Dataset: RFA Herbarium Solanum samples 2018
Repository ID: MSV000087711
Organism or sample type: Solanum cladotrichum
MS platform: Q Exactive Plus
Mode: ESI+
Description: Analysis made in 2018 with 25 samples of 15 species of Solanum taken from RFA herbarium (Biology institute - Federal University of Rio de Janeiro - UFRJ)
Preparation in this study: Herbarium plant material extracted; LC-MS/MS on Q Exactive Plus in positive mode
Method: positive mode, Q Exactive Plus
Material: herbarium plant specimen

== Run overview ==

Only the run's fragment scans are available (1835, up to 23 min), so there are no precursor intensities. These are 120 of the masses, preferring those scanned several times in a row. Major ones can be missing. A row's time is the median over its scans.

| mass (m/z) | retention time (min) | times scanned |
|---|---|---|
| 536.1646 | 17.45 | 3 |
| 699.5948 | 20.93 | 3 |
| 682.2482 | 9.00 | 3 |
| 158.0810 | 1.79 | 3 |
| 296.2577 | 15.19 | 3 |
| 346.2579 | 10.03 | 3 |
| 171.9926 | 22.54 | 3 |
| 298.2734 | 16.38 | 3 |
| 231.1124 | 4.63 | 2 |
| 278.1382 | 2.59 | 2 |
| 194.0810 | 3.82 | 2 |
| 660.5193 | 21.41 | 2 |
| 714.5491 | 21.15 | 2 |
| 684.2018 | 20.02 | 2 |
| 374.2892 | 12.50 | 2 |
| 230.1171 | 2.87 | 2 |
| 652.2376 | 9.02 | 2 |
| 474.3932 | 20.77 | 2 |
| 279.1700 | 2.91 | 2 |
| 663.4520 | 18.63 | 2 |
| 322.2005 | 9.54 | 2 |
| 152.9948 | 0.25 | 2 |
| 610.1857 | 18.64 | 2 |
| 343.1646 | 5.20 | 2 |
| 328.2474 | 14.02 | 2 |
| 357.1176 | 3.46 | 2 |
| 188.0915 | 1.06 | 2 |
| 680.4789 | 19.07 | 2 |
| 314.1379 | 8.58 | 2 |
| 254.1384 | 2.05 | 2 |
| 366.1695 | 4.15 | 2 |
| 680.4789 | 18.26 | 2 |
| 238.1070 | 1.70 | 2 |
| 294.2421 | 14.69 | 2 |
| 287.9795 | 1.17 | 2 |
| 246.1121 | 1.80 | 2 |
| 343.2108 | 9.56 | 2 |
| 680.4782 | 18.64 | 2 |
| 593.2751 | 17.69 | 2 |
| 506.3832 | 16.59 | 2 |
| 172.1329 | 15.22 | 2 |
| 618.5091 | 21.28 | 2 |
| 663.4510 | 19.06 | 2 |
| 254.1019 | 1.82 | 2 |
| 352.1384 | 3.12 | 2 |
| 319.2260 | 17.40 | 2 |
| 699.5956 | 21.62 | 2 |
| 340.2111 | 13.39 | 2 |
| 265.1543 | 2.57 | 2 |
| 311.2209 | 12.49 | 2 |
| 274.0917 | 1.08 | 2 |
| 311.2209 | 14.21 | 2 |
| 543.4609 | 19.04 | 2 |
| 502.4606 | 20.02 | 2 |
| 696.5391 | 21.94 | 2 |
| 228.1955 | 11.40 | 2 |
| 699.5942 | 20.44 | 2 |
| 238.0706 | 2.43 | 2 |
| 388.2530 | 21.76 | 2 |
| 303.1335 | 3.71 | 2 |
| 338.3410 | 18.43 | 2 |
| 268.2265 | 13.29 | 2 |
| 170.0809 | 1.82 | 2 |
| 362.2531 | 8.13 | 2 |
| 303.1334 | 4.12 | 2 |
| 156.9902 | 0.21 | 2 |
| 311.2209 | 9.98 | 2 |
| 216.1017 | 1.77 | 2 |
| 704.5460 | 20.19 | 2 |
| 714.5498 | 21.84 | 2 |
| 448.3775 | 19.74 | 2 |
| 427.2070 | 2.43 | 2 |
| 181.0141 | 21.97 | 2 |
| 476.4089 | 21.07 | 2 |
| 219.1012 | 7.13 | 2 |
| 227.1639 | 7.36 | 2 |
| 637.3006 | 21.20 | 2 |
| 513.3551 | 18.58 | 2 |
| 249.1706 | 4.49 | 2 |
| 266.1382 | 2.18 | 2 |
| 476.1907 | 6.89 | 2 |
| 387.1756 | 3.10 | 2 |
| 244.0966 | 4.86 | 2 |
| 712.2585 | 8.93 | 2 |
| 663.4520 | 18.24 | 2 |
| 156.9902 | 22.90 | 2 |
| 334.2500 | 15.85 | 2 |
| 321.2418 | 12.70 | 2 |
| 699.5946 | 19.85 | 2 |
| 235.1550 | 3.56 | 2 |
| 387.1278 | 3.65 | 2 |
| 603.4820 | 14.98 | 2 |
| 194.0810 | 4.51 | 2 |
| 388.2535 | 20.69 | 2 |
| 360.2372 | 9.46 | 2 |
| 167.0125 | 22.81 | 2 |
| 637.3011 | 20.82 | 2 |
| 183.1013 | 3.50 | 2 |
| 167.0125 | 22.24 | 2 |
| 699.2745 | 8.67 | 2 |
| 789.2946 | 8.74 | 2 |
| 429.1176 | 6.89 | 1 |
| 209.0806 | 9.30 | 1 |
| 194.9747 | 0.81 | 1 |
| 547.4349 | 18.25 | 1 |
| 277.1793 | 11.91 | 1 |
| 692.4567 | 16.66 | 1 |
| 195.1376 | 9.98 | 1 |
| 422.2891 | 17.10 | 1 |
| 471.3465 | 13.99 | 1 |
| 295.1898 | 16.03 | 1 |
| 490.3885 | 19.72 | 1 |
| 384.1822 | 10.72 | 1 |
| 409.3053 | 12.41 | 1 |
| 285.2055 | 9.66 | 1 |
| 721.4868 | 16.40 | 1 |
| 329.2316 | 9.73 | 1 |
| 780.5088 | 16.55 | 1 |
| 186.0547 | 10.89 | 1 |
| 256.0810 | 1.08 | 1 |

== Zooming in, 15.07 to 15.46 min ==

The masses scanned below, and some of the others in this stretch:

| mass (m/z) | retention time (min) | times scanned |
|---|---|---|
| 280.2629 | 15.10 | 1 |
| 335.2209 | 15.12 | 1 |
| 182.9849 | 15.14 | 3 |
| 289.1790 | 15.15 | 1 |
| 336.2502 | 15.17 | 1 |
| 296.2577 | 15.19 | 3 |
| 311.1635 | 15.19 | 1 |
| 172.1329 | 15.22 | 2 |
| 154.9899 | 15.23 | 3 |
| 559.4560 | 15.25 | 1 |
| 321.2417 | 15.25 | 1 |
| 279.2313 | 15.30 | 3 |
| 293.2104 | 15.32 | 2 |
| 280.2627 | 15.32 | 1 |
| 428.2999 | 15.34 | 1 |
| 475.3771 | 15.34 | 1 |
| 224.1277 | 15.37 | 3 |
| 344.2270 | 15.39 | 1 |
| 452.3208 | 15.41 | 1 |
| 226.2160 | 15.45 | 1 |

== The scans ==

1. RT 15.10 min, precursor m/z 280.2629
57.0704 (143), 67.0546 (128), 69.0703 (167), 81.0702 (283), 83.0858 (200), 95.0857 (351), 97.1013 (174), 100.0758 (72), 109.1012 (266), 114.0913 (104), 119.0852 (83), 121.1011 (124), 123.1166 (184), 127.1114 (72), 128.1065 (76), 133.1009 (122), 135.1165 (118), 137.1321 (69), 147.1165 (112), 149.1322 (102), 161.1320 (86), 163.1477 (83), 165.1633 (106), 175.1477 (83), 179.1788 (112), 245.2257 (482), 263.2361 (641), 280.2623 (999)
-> Ion formula C18H34NO+; adduct and structure open.
Peaks: m/z 57.0704 C4H9+; m/z 67.0546 C5H7+; m/z 69.0703 C5H9+; m/z 81.0702 C6H9+; m/z 83.0858 C6H11+; m/z 95.0857 C7H11+; m/z 97.1013 C7H13+; m/z 100.0758 C5H10NO+; m/z 109.1012 C8H13+; m/z 114.0913 C6H12NO+; m/z 119.0852 C9H11+; m/z 121.1011 C9H13+; m/z 123.1166 C9H15+; m/z 127.1114 C8H15O+; m/z 128.1065 C7H14NO+; m/z 133.1009 C10H13+; m/z 135.1165 C10H15+; m/z 137.1321 C10H17+; m/z 147.1165 C11H15+; m/z 149.1322 C11H17+; m/z 163.1477 C12H19+; m/z 165.1633 C12H21+; m/z 179.1788 C13H23+; m/z 245.2257 C18H29+ loss of H2O + NH3; m/z 263.2361 C18H31O+ loss of NH3; m/z 280.2623 C18H34NO+ precursor

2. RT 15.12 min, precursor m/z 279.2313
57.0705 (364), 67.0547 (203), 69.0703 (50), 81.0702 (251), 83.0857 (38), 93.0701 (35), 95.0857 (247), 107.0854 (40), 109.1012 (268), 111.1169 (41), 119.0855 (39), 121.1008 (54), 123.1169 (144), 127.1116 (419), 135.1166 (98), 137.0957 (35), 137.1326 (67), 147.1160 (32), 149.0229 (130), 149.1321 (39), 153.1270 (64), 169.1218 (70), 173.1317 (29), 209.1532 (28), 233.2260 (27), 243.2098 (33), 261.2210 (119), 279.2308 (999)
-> Ion formula C18H31O2+; adduct and structure open.
Peaks: m/z 57.0705 C4H9+; m/z 67.0547 C5H7+; m/z 69.0703 C5H9+; m/z 81.0702 C6H9+; m/z 83.0857 C6H11+; m/z 93.0701 C7H9+; m/z 95.0857 C7H11+; m/z 107.0854 C8H11+; m/z 109.1012 C8H13+; m/z 111.1169 C8H15+; m/z 119.0855 C9H11+; m/z 121.1008 C9H13+; m/z 123.1169 C9H15+; m/z 127.1116 C8H15O+; m/z 135.1166 C10H15+; m/z 137.0957 C9H13O+; m/z 137.1326 C10H17+; m/z 147.1160 C11H15+; m/z 149.1321 C11H17+; m/z 153.1270 C10H17O+; m/z 169.1218 C10H17O2+; m/z 209.1532 C13H21O2+ loss of C5H10; m/z 233.2260 C17H29+ loss of CH2O2; m/z 243.2098 C18H27+ loss of 2 H2O; m/z 261.2210 C18H29O+ loss of H2O; m/z 279.2308 C18H31O2+ precursor

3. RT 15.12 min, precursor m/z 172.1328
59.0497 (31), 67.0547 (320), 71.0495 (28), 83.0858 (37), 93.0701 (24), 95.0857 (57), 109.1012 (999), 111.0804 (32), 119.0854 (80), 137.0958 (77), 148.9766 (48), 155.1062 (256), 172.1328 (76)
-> Ion C9H18NO2+, likely [M+NH4]+ of C9H14O2; structure open.
Peaks: m/z 67.0547 C5H7+; m/z 95.0857 C7H11+ loss of C2H7NO2; m/z 109.1012 C8H13+ loss of CH5NO2; m/z 119.0854 C9H11+ loss of 2 H2O + NH3; m/z 137.0958 C9H13O+ loss of H2O + NH3; m/z 155.1062 C9H15O2+ loss of NH3; m/z 172.1328 C9H18NO2+ precursor

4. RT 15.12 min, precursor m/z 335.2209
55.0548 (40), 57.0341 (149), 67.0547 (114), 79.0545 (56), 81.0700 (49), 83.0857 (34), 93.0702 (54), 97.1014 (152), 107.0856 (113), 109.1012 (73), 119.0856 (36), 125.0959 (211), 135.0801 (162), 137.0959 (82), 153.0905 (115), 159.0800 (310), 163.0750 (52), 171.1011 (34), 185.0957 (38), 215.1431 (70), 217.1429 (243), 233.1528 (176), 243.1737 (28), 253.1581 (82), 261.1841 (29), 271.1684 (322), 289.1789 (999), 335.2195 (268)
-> Ion formula C20H31O4+; adduct and structure open.
Peaks: m/z 57.0341 C3H5O+; m/z 67.0547 C5H7+; m/z 79.0545 C6H7+; m/z 81.0700 C6H9+; m/z 93.0702 C7H9+; m/z 97.1014 C7H13+; m/z 107.0856 C8H11+; m/z 109.1012 C8H13+; m/z 125.0959 C8H13O+; m/z 135.0801 C9H11O+; m/z 137.0959 C9H13O+; m/z 153.0905 C9H13O2+; m/z 159.0800 C11H11O+; m/z 163.0750 C10H11O2+; m/z 215.1431 C15H19O+; m/z 217.1429 C11H21O4+; m/z 233.1528 C15H21O2+; m/z 253.1581 C18H21O+; m/z 271.1684 C18H23O2+; m/z 289.1789 C18H25O3+ loss of C2H6O; m/z 335.2195 C20H31O4+ precursor

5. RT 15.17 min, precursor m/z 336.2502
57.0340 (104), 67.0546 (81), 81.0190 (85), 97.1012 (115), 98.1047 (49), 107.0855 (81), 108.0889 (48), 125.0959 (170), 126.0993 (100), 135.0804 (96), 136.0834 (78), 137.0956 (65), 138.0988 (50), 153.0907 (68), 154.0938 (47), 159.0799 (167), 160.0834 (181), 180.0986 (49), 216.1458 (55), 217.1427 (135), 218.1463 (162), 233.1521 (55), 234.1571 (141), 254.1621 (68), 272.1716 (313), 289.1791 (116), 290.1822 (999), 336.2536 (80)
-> Ion formula probably C18H35NNaO3+. A better scan would help confirm this. Much of the strong signal is not assigned to this ion.

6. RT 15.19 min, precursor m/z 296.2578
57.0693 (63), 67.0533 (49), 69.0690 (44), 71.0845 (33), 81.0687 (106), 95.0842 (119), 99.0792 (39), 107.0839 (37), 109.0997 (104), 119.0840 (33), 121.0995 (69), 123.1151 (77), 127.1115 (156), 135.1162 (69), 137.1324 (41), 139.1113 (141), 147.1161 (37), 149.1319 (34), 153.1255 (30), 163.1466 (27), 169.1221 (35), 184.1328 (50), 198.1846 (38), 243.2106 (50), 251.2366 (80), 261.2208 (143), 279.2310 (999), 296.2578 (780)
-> Ion formula C18H34NO2+; adduct and structure open.
Peaks: m/z 57.0693 C4H9+; m/z 67.0533 C5H7+; m/z 69.0690 C5H9+; m/z 127.1115 C8H15O+; m/z 135.1162 C10H15+; m/z 137.1324 C10H17+; m/z 139.1113 C9H15O+; m/z 184.1328 C10H18NO2+; m/z 243.2106 C18H27+ loss of 2 H2O + NH3; m/z 251.2366 C17H31O+ loss of CH3NO; m/z 261.2208 C18H29O+ loss of H2O + NH3; m/z 279.2310 C18H31O2+ loss of NH3; m/z 296.2578 C18H34NO2+ precursor

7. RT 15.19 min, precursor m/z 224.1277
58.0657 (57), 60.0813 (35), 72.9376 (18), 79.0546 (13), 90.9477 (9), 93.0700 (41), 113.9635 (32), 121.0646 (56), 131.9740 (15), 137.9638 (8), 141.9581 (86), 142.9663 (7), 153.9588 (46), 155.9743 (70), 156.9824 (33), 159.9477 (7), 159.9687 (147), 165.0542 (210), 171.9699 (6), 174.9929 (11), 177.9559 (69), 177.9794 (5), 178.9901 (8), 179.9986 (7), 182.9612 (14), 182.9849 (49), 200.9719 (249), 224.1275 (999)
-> Ion formula probably C12H18NO3+.

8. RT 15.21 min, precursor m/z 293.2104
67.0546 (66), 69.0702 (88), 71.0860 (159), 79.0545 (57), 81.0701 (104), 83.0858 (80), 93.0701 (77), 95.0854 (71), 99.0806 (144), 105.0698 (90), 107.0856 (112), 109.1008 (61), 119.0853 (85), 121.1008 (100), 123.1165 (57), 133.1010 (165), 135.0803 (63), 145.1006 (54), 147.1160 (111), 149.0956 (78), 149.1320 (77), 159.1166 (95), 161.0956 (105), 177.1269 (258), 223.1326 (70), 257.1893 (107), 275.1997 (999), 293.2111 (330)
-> Ion formula C18H29O3+; adduct and structure open.
Peaks: m/z 67.0546 C5H7+; m/z 69.0702 C5H9+; m/z 71.0860 C5H11+; m/z 79.0545 C6H7+; m/z 81.0701 C6H9+; m/z 83.0858 C6H11+; m/z 93.0701 C7H9+; m/z 95.0854 C7H11+; m/z 99.0806 C6H11O+; m/z 105.0698 C8H9+; m/z 107.0856 C8H11+; m/z 109.1008 C8H13+; m/z 119.0853 C9H11+; m/z 121.1008 C9H13+; m/z 123.1165 C9H15+; m/z 133.1010 C10H13+; m/z 135.0803 C9H11O+; m/z 145.1006 C11H13+; m/z 147.1160 C11H15+; m/z 149.0956 C10H13O+; m/z 149.1320 C11H17+; m/z 159.1166 C12H15+; m/z 161.0956 C11H13O+; m/z 177.1269 C12H17O+; m/z 223.1326 C13H19O3+ loss of C5H10; m/z 257.1893 C18H25O+ loss of 2 H2O; m/z 275.1997 C18H27O2+ loss of H2O; m/z 293.2111 C18H29O3+ precursor

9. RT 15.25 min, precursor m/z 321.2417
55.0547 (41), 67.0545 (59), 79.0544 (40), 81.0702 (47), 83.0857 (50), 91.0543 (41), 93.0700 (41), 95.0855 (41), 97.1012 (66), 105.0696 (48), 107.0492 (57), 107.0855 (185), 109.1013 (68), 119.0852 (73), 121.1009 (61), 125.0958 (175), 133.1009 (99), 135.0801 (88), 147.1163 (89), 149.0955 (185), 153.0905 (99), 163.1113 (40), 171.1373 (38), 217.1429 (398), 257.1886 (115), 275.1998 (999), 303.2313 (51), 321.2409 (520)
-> Tentatively the lipid FA 18:4;O ethyl ester (C20H32O3, [M+H]+).
Peaks: m/z 55.0547 C4H7+; m/z 67.0545 C5H7+; m/z 79.0544 C6H7+; m/z 81.0702 C6H9+; m/z 83.0857 C6H11+; m/z 91.0543 C7H7+; m/z 93.0700 C7H9+; m/z 95.0855 C7H11+; m/z 97.1012 C7H13+; m/z 105.0696 C8H9+; m/z 107.0492 C7H7O+; m/z 107.0855 C8H11+; m/z 109.1013 C8H13+; m/z 119.0852 C9H11+; m/z 121.1009 C9H13+; m/z 125.0958 C8H13O+; m/z 133.1009 C10H13+; m/z 135.0801 C9H11O+; m/z 147.1163 C11H15+; m/z 149.0955 C10H13O+; m/z 153.0905 C9H13O2+; m/z 275.1998 C18H27O2+ loss of C2H6O; m/z 303.2313 C20H31O2+ loss of H2O; m/z 321.2409 C20H33O3+ precursor

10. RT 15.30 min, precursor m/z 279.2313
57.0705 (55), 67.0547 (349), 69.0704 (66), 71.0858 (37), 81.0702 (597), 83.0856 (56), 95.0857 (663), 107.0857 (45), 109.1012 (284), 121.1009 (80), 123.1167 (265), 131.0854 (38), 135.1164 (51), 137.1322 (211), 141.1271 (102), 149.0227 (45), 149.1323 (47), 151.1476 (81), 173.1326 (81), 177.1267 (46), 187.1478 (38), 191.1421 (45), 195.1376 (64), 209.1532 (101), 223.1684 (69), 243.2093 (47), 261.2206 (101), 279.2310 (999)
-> Ion formula C18H31O2+; adduct and structure open. Likely class: Fatty Acyls.
Peaks: m/z 57.0705 C4H9+; m/z 67.0547 C5H7+; m/z 69.0704 C5H9+; m/z 71.0858 C5H11+; m/z 81.0702 C6H9+; m/z 83.0856 C6H11+; m/z 95.0857 C7H11+; m/z 107.0857 C8H11+; m/z 109.1012 C8H13+; m/z 121.1009 C9H13+; m/z 123.1167 C9H15+; m/z 131.0854 C10H11+; m/z 135.1164 C10H15+; m/z 137.1322 C10H17+; m/z 141.1271 C9H17O+; m/z 149.1323 C11H17+; m/z 151.1476 C11H19+; m/z 177.1267 C12H17O+; m/z 191.1421 C13H19O+ loss of C5H12O; m/z 195.1376 C12H19O2+ loss of C6H12; m/z 209.1532 C13H21O2+ loss of C5H10; m/z 223.1684 C14H23O2+ loss of C4H8; m/z 261.2206 C18H29O+ loss of H2O; m/z 279.2310 C18H31O2+ precursor

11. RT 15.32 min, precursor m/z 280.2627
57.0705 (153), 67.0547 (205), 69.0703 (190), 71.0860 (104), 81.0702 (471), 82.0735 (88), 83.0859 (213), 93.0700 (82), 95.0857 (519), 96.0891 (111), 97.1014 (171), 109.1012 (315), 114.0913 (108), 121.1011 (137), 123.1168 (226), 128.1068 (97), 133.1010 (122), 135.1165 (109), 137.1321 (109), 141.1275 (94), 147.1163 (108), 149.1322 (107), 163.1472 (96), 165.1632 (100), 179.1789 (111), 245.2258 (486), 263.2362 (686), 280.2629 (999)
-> Ion formula C18H34NO+; adduct and structure open. Likely class: Fatty Acyls.
Peaks: m/z 57.0705 C4H9+; m/z 67.0547 C5H7+; m/z 69.0703 C5H9+; m/z 71.0860 C5H11+; m/z 81.0702 C6H9+; m/z 83.0859 C6H11+; m/z 93.0700 C7H9+; m/z 95.0857 C7H11+; m/z 97.1014 C7H13+; m/z 109.1012 C8H13+; m/z 114.0913 C6H12NO+; m/z 121.1011 C9H13+; m/z 123.1168 C9H15+; m/z 128.1068 C7H14NO+; m/z 133.1010 C10H13+; m/z 135.1165 C10H15+; m/z 137.1321 C10H17+; m/z 141.1275 C9H17O+; m/z 147.1163 C11H15+; m/z 149.1322 C11H17+; m/z 163.1472 C12H19+; m/z 165.1632 C12H21+; m/z 179.1789 C13H23+; m/z 245.2258 C18H29+ loss of H2O + NH3; m/z 263.2362 C18H31O+ loss of NH3; m/z 280.2629 C18H34NO+ precursor

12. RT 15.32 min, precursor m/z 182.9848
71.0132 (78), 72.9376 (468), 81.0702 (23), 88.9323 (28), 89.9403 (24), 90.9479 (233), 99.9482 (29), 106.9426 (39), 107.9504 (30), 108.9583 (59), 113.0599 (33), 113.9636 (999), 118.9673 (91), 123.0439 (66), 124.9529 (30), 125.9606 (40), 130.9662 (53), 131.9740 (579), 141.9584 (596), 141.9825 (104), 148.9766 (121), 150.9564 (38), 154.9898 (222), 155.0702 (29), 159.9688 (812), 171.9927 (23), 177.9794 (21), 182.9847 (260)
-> Reads as inorganic or metal-containing ion.

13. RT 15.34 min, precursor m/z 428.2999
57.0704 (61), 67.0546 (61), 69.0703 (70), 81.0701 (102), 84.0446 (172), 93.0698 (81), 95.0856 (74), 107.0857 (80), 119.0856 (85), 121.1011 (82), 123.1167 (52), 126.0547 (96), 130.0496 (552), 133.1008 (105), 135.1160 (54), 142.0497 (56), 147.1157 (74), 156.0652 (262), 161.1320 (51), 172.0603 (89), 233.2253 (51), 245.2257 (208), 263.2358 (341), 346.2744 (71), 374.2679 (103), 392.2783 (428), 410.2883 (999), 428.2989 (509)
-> Ion formula C23H42NO6+; adduct and structure open.
Peaks: m/z 57.0704 C4H9+; m/z 67.0546 C5H7+; m/z 69.0703 C5H9+; m/z 81.0701 C6H9+; m/z 84.0446 C4H6NO+; m/z 93.0698 C7H9+; m/z 95.0856 C7H11+; m/z 107.0857 C8H11+; m/z 119.0856 C9H11+; m/z 121.1011 C9H13+; m/z 123.1167 C9H15+; m/z 126.0547 C6H8NO2+; m/z 130.0496 C5H8NO3+; m/z 133.1008 C10H13+; m/z 135.1160 C10H15+; m/z 142.0497 C6H8NO3+; m/z 147.1157 C11H15+; m/z 156.0652 C7H10NO3+; m/z 161.1320 C12H17+; m/z 172.0603 C7H10NO4+; m/z 233.2253 C17H29+; m/z 245.2257 C18H29+; m/z 263.2358 C18H31O+; m/z 346.2744 C22H36NO2+; m/z 374.2679 C23H36NO3+ loss of 3 H2O; m/z 392.2783 C23H38NO4+ loss of 2 H2O; m/z 410.2883 C23H40NO5+ loss of H2O; m/z 428.2989 C23H42NO6+ precursor

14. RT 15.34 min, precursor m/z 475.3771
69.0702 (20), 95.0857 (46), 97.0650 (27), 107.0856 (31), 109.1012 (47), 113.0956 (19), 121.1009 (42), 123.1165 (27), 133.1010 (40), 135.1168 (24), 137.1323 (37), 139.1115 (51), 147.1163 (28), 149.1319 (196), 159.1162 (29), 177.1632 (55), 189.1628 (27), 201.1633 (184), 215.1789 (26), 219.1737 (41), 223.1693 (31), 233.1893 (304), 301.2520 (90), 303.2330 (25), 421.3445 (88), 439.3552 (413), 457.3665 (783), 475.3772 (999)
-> Ion formula C30H51O4+; adduct and structure open.
Peaks: m/z 95.0857 C7H11+; m/z 109.1012 C8H13+; m/z 121.1009 C9H13+; m/z 133.1010 C10H13+; m/z 137.1323 C10H17+; m/z 139.1115 C9H15O+; m/z 149.1319 C11H17+; m/z 177.1632 C13H21+; m/z 201.1633 C15H21+; m/z 219.1737 C15H23O+; m/z 233.1893 C16H25O+; m/z 301.2520 C21H33O+; m/z 439.3552 C30H47O2+ loss of 2 H2O; m/z 457.3665 C30H49O3+ loss of H2O; m/z 475.3772 C30H51O4+ precursor

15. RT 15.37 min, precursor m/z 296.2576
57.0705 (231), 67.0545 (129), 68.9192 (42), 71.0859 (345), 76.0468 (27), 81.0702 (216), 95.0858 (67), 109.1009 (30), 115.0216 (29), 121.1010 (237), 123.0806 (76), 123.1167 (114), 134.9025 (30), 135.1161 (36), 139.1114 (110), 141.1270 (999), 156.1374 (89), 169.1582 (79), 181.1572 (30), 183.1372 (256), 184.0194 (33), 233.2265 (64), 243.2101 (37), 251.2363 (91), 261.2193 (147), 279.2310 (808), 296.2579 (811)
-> Ion formula C18H34NO2+; adduct and structure open.
Peaks: m/z 57.0705 C4H9+; m/z 67.0545 C5H7+; m/z 71.0859 C5H11+; m/z 81.0702 C6H9+; m/z 95.0858 C7H11+; m/z 121.1010 C9H13+; m/z 123.0806 C8H11O+; m/z 123.1167 C9H15+; m/z 139.1114 C9H15O+; m/z 141.1270 C9H17O+; m/z 156.1374 C9H18NO+; m/z 169.1582 C11H21O+; m/z 183.1372 C11H19O2+; m/z 233.2265 C17H29+ loss of CH5NO2; m/z 251.2363 C17H31O+ loss of CH3NO; m/z 279.2310 C18H31O2+ loss of NH3; m/z 296.2579 C18H34NO2+ precursor

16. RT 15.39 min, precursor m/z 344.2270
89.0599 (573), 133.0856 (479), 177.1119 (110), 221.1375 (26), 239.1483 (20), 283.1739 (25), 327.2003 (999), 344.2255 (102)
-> [M+NH4]+ of C14H30O8: heptaethylene glycol, OCCOCCOCCOCCOCCOCCOCCO. Likely class: Organooxygen compounds.
Peaks: m/z 89.0599 C4H9O2+ (piece *CCOCCO); m/z 133.0856 C6H13O3+ (piece *CCOCCOCCO); m/z 177.1119 C8H17O4+ (piece *CCOCCOCCOCCO); m/z 327.2003 C14H31O8+ loss of NH3; m/z 344.2255 C14H34NO8+ precursor
Structure candidates for C14H30O8 [M+NH4]+, most likely first: 94% heptaethylene glycol, OCCOCCOCCOCCOCCOCCOCCO; 6% something else

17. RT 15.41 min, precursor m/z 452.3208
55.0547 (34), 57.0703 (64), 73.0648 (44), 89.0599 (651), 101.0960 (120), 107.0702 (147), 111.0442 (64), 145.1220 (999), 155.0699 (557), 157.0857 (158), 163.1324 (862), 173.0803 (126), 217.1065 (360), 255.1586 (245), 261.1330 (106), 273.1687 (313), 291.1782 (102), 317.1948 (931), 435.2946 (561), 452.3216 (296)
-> [M+NH4]+ of C22H42O8; best candidate, uncertain: Bis[2-(2-butoxyethoxy)ethyl] hexandioate, CCCCOCCOCCOC(=O)CCCCC(=O)OCCOCCOCCCC.
Peaks: m/z 57.0703 C4H9+; m/z 73.0648 C4H9O+; m/z 89.0599 C4H9O2+; m/z 101.0960 C6H13O+; m/z 107.0702 C4H11O3+; m/z 111.0442 C6H7O2+; m/z 145.1220 C8H17O2+; m/z 155.0699 C8H11O3+; m/z 157.0857 C8H13O3+; m/z 163.1324 C8H19O3+; m/z 173.0803 C8H13O4+; m/z 217.1065 C10H17O5+; m/z 435.2946 C22H43O8+ loss of NH3; m/z 452.3216 C22H46NO8+ precursor
Structure candidates for C22H42O8 [M+NH4]+, most likely first: 69% Bis[2-(2-butoxyethoxy)ethyl] hexandioate, CCCCOCCOCCOC(=O)CCCCC(=O)OCCOCCOCCCC; 3% bis[2-(2-butoxyethoxy)ethyl] 2-propylpropanedioate, CCCCOCCOCCOC(=O)C(CCC)C(=O)OCCOCCOCCCC; 28% something else

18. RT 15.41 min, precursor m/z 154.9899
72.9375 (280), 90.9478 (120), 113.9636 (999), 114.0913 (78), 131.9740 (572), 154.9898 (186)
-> Reads as inorganic or metal-containing ion.

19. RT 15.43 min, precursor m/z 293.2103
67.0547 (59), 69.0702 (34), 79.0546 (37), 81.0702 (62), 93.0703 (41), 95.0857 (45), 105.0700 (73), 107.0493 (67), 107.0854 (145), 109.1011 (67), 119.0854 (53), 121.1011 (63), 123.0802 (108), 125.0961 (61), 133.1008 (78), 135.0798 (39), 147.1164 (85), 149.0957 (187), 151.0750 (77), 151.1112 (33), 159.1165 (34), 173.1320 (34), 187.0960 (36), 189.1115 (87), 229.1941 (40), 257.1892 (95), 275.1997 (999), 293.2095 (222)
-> Ion formula C18H29O3+; adduct and structure open.
Peaks: m/z 67.0547 C5H7+; m/z 81.0702 C6H9+; m/z 93.0703 C7H9+; m/z 95.0857 C7H11+; m/z 105.0700 C8H9+; m/z 107.0493 C7H7O+; m/z 107.0854 C8H11+; m/z 109.1011 C8H13+; m/z 119.0854 C9H11+; m/z 121.1011 C9H13+; m/z 123.0802 C8H11O+; m/z 125.0961 C8H13O+; m/z 133.1008 C10H13+; m/z 147.1164 C11H15+; m/z 149.0957 C10H13O+; m/z 151.0750 C9H11O2+; m/z 229.1941 C17H25+ loss of CH2O2 + H2O; m/z 257.1892 C18H25O+ loss of 2 H2O; m/z 275.1997 C18H27O2+ loss of H2O; m/z 293.2095 C18H29O3+ precursor

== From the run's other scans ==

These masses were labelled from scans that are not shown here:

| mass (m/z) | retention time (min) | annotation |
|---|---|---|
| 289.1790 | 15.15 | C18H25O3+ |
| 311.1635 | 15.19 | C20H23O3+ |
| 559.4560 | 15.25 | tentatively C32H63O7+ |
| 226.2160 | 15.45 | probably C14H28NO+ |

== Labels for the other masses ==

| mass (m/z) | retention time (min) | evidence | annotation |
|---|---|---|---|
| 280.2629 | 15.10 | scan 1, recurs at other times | C18H34NO+ (perhaps background, or a peak's tail) |
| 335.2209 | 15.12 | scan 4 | C20H31O4+ |
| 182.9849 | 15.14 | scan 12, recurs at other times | probably an inorganic or metal-containing ion (perhaps background, or a peak's tail) |
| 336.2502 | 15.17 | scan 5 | tentatively C18H35NNaO3+ (the spectrum may be mixed) |
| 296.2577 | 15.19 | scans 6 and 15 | C18H34NO2+ |
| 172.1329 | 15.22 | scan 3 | probably C9H14O2 [M+NH4]+ |
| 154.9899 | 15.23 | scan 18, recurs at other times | probably an inorganic or metal-containing ion (perhaps background, or a peak's tail) |
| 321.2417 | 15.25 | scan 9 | tentatively FA 18:4;O ethyl ester, C20H32O3 [M+H]+ |
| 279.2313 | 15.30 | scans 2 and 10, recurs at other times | C18H31O2+ (perhaps background, or a peak's tail) |
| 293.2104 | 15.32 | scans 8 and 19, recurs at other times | C18H29O3+ (perhaps background, or a peak's tail) |
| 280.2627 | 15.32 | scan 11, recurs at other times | C18H34NO+ (perhaps background, or a peak's tail) |
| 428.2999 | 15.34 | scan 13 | C23H42NO6+ |
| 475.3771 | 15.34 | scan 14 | C30H51O4+ |
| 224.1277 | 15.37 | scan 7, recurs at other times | tentatively C12H18NO3+ (perhaps background, or a peak's tail) |
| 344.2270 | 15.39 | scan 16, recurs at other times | heptaethylene glycol, C14H30O8 [M+NH4]+, usually a lab contaminant (perhaps background, or a peak's tail) |
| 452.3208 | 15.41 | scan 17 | tentatively Bis[2-(2-butoxyethoxy)ethyl] hexandioate, C22H42O8 [M+NH4]+, usually a lab contaminant |